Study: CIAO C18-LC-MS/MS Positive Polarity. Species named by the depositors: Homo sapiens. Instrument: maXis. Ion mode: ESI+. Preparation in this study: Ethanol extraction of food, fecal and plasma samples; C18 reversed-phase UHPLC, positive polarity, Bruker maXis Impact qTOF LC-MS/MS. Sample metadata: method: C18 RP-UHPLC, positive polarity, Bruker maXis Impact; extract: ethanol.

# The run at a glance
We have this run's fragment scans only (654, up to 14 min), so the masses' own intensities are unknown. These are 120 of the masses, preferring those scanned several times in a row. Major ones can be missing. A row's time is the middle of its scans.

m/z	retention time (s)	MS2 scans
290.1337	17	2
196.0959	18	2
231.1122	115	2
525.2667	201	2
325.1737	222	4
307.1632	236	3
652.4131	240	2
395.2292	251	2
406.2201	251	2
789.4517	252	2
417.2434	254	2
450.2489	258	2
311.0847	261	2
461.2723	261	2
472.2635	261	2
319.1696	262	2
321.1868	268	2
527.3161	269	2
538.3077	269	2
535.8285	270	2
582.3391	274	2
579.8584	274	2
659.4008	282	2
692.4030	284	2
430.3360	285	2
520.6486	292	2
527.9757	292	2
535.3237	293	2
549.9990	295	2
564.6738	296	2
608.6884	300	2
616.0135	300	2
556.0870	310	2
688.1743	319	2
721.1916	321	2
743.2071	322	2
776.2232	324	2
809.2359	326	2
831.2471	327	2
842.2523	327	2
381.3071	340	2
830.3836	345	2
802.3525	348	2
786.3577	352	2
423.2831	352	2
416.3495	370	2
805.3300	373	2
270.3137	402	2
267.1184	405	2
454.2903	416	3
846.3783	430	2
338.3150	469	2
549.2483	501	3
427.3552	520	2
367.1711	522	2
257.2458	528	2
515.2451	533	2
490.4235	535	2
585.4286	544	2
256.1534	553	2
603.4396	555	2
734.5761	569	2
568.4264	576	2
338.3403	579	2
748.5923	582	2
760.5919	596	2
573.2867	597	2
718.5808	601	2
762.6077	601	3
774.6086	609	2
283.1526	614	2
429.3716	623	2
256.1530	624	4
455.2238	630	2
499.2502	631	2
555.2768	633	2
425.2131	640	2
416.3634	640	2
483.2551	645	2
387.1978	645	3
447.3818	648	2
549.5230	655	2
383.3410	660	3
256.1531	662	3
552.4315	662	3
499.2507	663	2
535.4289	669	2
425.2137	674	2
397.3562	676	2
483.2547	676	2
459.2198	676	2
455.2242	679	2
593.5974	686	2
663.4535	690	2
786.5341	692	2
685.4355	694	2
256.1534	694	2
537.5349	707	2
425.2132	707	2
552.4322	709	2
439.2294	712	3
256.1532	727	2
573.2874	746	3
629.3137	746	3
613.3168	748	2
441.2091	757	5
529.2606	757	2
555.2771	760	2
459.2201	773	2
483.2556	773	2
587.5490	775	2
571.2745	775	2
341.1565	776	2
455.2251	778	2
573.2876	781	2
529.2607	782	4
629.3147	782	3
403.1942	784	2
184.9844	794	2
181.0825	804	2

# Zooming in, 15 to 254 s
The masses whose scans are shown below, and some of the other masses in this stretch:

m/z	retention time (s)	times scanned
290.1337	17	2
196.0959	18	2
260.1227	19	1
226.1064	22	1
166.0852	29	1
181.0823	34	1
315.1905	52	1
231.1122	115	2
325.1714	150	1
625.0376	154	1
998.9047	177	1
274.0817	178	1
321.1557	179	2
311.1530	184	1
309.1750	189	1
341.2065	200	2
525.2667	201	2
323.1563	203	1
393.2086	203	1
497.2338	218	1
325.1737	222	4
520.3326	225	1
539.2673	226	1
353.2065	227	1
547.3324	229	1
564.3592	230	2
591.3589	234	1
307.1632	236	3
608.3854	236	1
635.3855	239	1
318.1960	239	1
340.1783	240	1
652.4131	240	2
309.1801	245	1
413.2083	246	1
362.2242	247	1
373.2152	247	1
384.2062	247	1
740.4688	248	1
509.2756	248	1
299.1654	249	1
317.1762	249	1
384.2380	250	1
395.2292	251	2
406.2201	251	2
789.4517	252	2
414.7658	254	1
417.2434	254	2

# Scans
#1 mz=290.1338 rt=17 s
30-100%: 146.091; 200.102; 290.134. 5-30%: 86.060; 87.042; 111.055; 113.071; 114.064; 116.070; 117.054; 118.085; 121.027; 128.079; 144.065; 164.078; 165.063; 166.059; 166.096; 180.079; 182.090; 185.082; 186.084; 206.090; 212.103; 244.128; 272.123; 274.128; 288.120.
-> Neutral losses: H2O to 272.123, C6H10O5 to 128.079. Tentative formulas, best first: C11H20N3O6+ 0.84. Top candidate: [M+H]+ of C11H19N3O6. Assuming C11H20N3O6+: assigned ions: 272.123 C11H18N3O5+, 244.128 C10H18N3O4+, 206.090 C10H12N3O2+, 200.102 C8H14N3O3+, 186.084 C7H12N3O3+, 182.090 C8H12N3O2+, 166.096 C8H12N3O+, 165.063 C8H9N2O2+, 146.091 C5H12N3O2+, 144.065 C6H10NO3+, 128.079 C5H10N3O+, 121.027 C7H5O2+, 118.085 C5H12NO2+, 117.054 C5H9O3+, 116.070 C5H10NO2+, 114.064 C4H8N3O+, 113.071 C5H9N2O+, 111.055 C5H7N2O+, 86.060 C4H8NO+.

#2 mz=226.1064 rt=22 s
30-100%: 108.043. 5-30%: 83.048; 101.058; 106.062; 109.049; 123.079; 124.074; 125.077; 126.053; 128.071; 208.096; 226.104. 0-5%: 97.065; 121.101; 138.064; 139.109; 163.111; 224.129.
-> C11H16NO4+; most likely C11H15NO4 as [M+H]+. No structure assigned. (p = 0.83).
Annotated peaks: 83.048: C5H7O+ | 97.065: C6H9O+ | 101.058: C5H9O2+ | 108.043: C6H6NO+ | 121.101: C9H13+ | 126.053: C6H8NO2+ | 139.109: C9H15O+ (loss of C2HNO3) | 208.096: C11H14NO3+ (loss of H2O) | 226.104: precursor

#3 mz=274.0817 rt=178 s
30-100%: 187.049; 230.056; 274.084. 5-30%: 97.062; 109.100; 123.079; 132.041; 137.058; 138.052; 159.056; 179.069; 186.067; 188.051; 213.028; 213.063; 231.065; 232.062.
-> Best ion formula, uncertain: C13H12N3O4+. (p = 0.56).
Annotated peaks: 132.041: C8H6NO+ | 137.058: C8H9O2+ | 138.052: C7H8NO2+ | 179.069: C10H11O3+ (loss of C3HN3O) | 187.049: C10H7N2O2+ (loss of C3H5NO2) | 213.063: C12H9N2O2+ (loss of CH3NO2)

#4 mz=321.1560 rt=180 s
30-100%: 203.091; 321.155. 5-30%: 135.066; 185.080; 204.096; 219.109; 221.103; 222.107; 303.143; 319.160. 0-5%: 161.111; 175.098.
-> Tentative formulas, best first: C15H21N4O4+ 0.20.

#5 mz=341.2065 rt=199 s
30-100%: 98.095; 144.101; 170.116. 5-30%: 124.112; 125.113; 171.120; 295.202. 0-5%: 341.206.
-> [M+H]+ of C17H28N2O5; probably Perindoprilat, CCCC(NC(C)C(=O)N1C(C(=O)O)CC2CCCCC21)C(=O)O or a near isomer. (p = 0.80). Likely class: Carboxylic acids and derivatives.
Annotated peaks: 98.095: C6H12N+ | 124.112: C8H14N+ | 144.101: C7H14NO2+ | 170.116: C9H16NO2+ | 341.206: precursor

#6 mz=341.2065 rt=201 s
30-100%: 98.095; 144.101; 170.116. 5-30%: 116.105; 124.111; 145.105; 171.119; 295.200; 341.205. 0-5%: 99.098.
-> [M+H]+ of C17H28N2O5; probably Perindoprilat, CCCC(NC(C)C(=O)N1C(C(=O)O)CC2CCCCC21)C(=O)O or a near isomer. (p = 0.81). Likely class: Carboxylic acids and derivatives.
Annotated peaks: 98.095: C6H12N+ | 116.105: C6H14NO+ | 124.111: C8H14N+ | 144.101: C7H14NO2+ | 170.116: C9H16NO2+ | 295.200: C16H27N2O3+ (loss of CH2O2) | 341.205: precursor

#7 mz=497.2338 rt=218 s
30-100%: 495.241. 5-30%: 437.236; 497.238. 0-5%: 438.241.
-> Best ion formula, uncertain: C20H42KO11+. This ion alone may not settle the call. Some main peaks are unassigned, so the spectrum may be mixed.

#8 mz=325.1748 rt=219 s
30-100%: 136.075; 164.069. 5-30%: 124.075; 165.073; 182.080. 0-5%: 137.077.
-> Best ion formula, uncertain: C16H25N2O5+. The call may need more than this one scan. (p = 0.72).
Annotated peaks: 136.075: C8H10NO+ | 164.069: C9H10NO2+ | 182.080: C9H12NO3+

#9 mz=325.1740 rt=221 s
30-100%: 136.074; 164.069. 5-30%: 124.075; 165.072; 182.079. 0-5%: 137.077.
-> Best ion formula, uncertain: C16H25N2O5+. The call may need more than this one scan. (p = 0.72).
Annotated peaks: 136.074: C8H10NO+ | 164.069: C9H10NO2+ | 182.079: C9H12NO3+

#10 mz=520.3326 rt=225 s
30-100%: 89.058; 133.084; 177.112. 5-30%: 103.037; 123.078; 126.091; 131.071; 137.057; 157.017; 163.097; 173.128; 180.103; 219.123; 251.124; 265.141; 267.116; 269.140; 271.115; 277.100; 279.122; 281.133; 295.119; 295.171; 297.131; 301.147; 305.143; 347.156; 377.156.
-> Likely undecaethylene glycol, OCCOCCOCCOCCOCCOCCOCCOCCOCCOCCOCCO (C22H46O12, [M+NH4]+). (p = 0.85). Likely class: Organooxygen compounds.
Annotated peaks: 89.058: C4H9O2+ | 103.037: C4H7O3+ | 133.084: C6H13O3+ | 137.057: C8H9O2+ | 177.112: C8H17O4+ | 251.124: C14H19O4+ | 265.141: C15H21O4+ | 271.115: C13H19O6+ | 281.133: C15H21O5+ | 301.147: C11H25O9+
Ranked candidates for C22H46O12 [M+NH4]+: undecaethylene glycol, OCCOCCOCCOCCOCCOCCOCCOCCOCCOCCOCCO (85%) | other (15%)

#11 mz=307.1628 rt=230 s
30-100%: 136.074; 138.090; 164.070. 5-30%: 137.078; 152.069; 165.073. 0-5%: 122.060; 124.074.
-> Ion formula C16H23N2O4+; adduct and structure open. A better scan would help confirm this. (p = 0.96).
Annotated peaks: 122.060: C7H8NO+ | 136.074: C8H10NO+ | 138.090: C8H12NO+ | 152.069: C8H10NO2+ | 164.070: C9H10NO2+

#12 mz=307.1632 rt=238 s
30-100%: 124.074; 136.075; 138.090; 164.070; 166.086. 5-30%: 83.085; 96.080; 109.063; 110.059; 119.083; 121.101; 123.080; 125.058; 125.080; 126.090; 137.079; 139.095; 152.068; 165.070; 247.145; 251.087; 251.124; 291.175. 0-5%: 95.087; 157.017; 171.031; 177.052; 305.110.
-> Ion formula C16H23N2O4+; adduct and structure open. A better scan would help confirm this. (p = 0.92).
Annotated peaks: 83.085: C6H11+ | 96.080: C6H10N+ | 109.063: C7H9O+ | 110.059: C6H8NO+ | 119.083: C9H11+ | 121.101: C9H13+ | 125.058: C7H9O2+ | 126.090: C7H12NO+ | 136.075: C8H10NO+ | 138.090: C8H12NO+ | 152.068: C8H10NO2+ | 164.070: C9H10NO2+ | 166.086: C9H12NO2+ | 177.052: C10H9O3+ | 251.124: C14H19O4+ (loss of C2H4N2)

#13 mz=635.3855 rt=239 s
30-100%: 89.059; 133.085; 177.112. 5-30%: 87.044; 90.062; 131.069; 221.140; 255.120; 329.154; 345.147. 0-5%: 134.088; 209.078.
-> Likely HO-PEG14-OH, OCCOCCOCCOCCOCCOCCOCCOCCOCCOCCOCCOCCOCCOCCO (C28H58O15, [M+H]+). (p = 0.78). Likely class: Organooxygen compounds.
Annotated peaks: 87.044: C4H7O2+ | 89.059: C4H9O2+ | 131.069: C6H11O3+ | 133.085: C6H13O3+ | 177.112: C8H17O4+ | 209.078: C11H13O4+ | 255.120: C13H19O5+ | 329.154: C16H25O7+
Ranked candidates for C28H58O15 [M+H]+: HO-PEG14-OH, OCCOCCOCCOCCOCCOCCOCCOCCOCCOCCOCCOCCOCCOCCO (78%) | other (22%)

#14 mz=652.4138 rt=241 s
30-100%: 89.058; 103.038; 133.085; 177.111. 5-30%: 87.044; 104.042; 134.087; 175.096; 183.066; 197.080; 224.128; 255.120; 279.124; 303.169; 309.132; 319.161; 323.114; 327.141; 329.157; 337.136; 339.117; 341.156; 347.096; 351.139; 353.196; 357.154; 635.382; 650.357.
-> Comes out with scan 13, and the two masses fit one molecule, C28H58O15, as [M+H]+ there and [M+NH4]+ here. Likely HO-PEG14-OH, OCCOCCOCCOCCOCCOCCOCCOCCOCCOCCOCCOCCOCCOCCO (C28H58O15, [M+NH4]+). (p = 0.81). Likely class: Organooxygen compounds.
Annotated peaks: 87.044: C4H7O2+ | 89.058: C4H9O2+ | 103.038: C4H7O3+ | 133.085: C6H13O3+ | 175.096: C8H15O4+ | 177.111: C8H17O4+ | 197.080: C10H13O4+ | 224.128: C12H18NO3+ | 255.120: C13H19O5+ | 303.169: C22H23O+ | 327.141: C16H23O7+ | 329.157: C16H25O7+ | 341.156: C17H25O7+ | 351.139: C18H23O7+ | 635.382: C28H59O15+ (loss of NH3)
Ranked candidates for C28H58O15 [M+NH4]+: HO-PEG14-OH, OCCOCCOCCOCCOCCOCCOCCOCCOCCOCCOCCOCCOCCOCCO (81%) | other (19%)

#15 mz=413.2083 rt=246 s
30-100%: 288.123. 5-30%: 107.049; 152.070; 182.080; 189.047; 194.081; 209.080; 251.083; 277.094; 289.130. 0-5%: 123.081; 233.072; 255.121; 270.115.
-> Best ion formula, uncertain: C23H29N2O5+. A better scan would help confirm this.

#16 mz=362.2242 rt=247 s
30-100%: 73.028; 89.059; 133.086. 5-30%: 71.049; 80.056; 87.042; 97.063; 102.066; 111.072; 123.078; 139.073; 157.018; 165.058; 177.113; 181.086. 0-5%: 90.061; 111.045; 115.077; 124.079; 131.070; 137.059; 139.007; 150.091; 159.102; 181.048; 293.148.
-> Small ions: 89.059 C4H9O2+, 87.042 C4H7O2+, 73.028 C3H5O2+. Often a marker: 89.059 (polyethylene glycol unit); isomers are possible.

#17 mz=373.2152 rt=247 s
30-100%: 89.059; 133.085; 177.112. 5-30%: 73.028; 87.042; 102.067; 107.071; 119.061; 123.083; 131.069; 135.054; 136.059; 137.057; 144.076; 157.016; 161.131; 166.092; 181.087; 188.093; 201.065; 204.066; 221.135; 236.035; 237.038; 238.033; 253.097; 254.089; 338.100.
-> Small ions: 89.059 C4H9O2+, 87.042 C4H7O2+, 73.028 C3H5O2+. Often a marker: 89.059 (polyethylene glycol unit); isomers are possible.

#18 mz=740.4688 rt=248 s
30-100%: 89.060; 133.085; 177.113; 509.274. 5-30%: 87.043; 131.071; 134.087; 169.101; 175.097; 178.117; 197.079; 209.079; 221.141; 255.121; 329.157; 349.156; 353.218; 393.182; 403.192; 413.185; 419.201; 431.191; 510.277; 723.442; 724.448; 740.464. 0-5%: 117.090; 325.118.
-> Best ion formula, uncertain: C32H70NO17+. A better scan would help confirm this. (p = 0.68).
Annotated peaks: 87.043: C4H7O2+ | 89.060: C4H9O2+ | 117.090: C6H13O2+ | 131.071: C6H11O3+ | 133.085: C6H13O3+ | 197.079: C10H13O4+ | 209.079: C11H13O4+ | 255.121: C13H19O5+ | 325.118: C23H17O2+ | 329.157: C16H25O7+ | 349.156: C26H21O+ | 403.192: C19H31O9+ | 740.464: precursor

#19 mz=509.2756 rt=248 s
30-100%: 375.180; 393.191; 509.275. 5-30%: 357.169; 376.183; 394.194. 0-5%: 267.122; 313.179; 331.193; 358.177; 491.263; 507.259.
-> Tentative formulas, best first: C25H41N4O5S+ 0.13.

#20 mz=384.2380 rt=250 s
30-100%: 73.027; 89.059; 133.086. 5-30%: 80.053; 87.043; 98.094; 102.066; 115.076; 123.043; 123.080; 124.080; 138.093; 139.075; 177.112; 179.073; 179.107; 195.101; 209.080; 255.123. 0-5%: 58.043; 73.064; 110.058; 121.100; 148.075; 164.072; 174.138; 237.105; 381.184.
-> Best ion formula, uncertain: C20H34NO6+. A better scan would help confirm this. (p = 0.75).
Annotated peaks: 73.027: C3H5O2+ | 73.064: C4H9O+ | 87.043: C4H7O2+ | 89.059: C4H9O2+ | 98.094: C6H12N+ | 110.058: C6H8NO+ | 115.076: C6H11O2+ | 121.100: C9H13+ | 139.075: C8H11O2+ | 148.075: C9H10NO+ | 177.112: C8H17O4+ | 195.101: C11H15O3+ | 209.080: C11H13O4+ | 255.123: C13H19O5+

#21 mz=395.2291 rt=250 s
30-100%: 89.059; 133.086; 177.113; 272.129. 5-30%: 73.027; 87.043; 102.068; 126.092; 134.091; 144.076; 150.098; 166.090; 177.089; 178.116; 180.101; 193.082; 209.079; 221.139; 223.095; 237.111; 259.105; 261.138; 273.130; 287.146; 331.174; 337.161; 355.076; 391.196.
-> Small ions: 89.059 C4H9O2+, 87.043 C4H7O2+, 73.027 C3H5O2+. Often a marker: 89.059 (polyethylene glycol unit); isomers are possible.

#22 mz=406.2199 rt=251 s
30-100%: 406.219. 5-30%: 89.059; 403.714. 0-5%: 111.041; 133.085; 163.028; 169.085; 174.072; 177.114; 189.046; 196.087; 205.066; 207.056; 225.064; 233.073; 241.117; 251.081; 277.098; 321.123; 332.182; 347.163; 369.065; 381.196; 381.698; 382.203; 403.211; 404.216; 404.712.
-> Best ion formula, uncertain: C20H33NNaO6+. This ion alone may not settle the call.

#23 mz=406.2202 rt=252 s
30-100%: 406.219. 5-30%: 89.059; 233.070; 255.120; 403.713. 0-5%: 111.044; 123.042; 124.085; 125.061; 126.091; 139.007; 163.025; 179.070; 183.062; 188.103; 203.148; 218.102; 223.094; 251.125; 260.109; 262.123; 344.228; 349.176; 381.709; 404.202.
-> Best ion formula, uncertain: C20H33NNaO6+. This ion alone may not settle the call. (p = 0.72).
Annotated peaks: 89.059: C4H9O2+ | 111.044: C6H7O2+ | 126.091: C7H12NO+ | 218.102: C9H16NO5+ | 406.219: precursor

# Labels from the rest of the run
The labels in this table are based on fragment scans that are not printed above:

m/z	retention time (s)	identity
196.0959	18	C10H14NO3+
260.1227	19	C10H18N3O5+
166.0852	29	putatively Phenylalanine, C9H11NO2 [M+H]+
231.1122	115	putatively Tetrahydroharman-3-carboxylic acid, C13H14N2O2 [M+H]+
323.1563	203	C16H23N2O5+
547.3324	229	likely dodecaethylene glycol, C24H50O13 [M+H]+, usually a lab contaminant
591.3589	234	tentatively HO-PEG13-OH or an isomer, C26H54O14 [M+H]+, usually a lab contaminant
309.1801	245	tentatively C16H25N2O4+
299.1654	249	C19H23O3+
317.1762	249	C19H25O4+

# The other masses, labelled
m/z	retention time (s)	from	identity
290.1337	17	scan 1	not assigned
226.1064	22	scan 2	probably C11H15NO4 [M+H]+
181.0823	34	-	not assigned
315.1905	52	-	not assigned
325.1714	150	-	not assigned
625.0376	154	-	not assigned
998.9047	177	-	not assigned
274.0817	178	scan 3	tentatively C13H12N3O4+
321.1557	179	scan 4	not assigned
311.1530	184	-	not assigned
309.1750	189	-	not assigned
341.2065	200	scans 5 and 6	likely Perindoprilat or an isomer, C17H28N2O5 [M+H]+
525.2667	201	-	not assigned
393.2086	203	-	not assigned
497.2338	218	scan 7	tentatively C20H42KO11+ (the spectrum may be mixed)
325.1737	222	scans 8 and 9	tentatively C16H25N2O5+
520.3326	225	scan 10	likely undecaethylene glycol, C22H46O12 [M+NH4]+, usually a lab contaminant
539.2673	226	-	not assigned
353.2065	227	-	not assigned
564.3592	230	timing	probably [M+NH4]+ of the molecule that gives 547.3324 (likely dodecaethylene glycol), usually a lab contaminant
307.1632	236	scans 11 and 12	probably C16H23N2O4+
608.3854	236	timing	probably [M+NH4]+ of the molecule that gives 591.3589 (tentatively HO-PEG13-OH or an isomer), usually a lab contaminant
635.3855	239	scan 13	likely HO-PEG14-OH, C28H58O15 [M+H]+, usually a lab contaminant
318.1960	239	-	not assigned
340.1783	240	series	likely an ethoxylated polymer, one of a series with steps of C2H4O
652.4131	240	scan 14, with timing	probably [M+NH4]+ of the molecule that gives 635.3855 (likely HO-PEG14-OH), usually a lab contaminant
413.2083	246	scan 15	tentatively C23H29N2O5+
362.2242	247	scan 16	not assigned
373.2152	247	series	likely an ethoxylated polymer, one of a series with steps of C2H4O
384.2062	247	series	likely an ethoxylated polymer, one of a series with steps of C2H4O
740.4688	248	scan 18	tentatively C32H70NO17+
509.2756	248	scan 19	not assigned
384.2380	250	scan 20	tentatively C20H34NO6+
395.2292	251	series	likely an ethoxylated polymer, one of a series with steps of C2H4O
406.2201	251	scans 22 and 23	tentatively C20H33NNaO6+, in a PEG-type series, so probably a contaminant
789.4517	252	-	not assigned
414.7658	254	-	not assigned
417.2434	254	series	likely an ethoxylated polymer, one of a series with steps of C2H4O

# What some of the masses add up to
- At 229 s, 2 masses probably come from one molecule, likely dodecaethylene glycol (C24H50O13), usually a lab contaminant: 547.3324 [M+H]+ and 564.3592 [M+NH4]+.
- At 234 s, 2 masses probably come from one molecule, tentatively HO-PEG13-OH or an isomer (C26H54O14), usually a lab contaminant: 591.3589 [M+H]+ and 608.3854 [M+NH4]+.
- At 239 s, 2 masses probably come from one molecule, likely HO-PEG14-OH (C28H58O15), usually a lab contaminant: 635.3855 [M+H]+ and 652.4131 [M+NH4]+.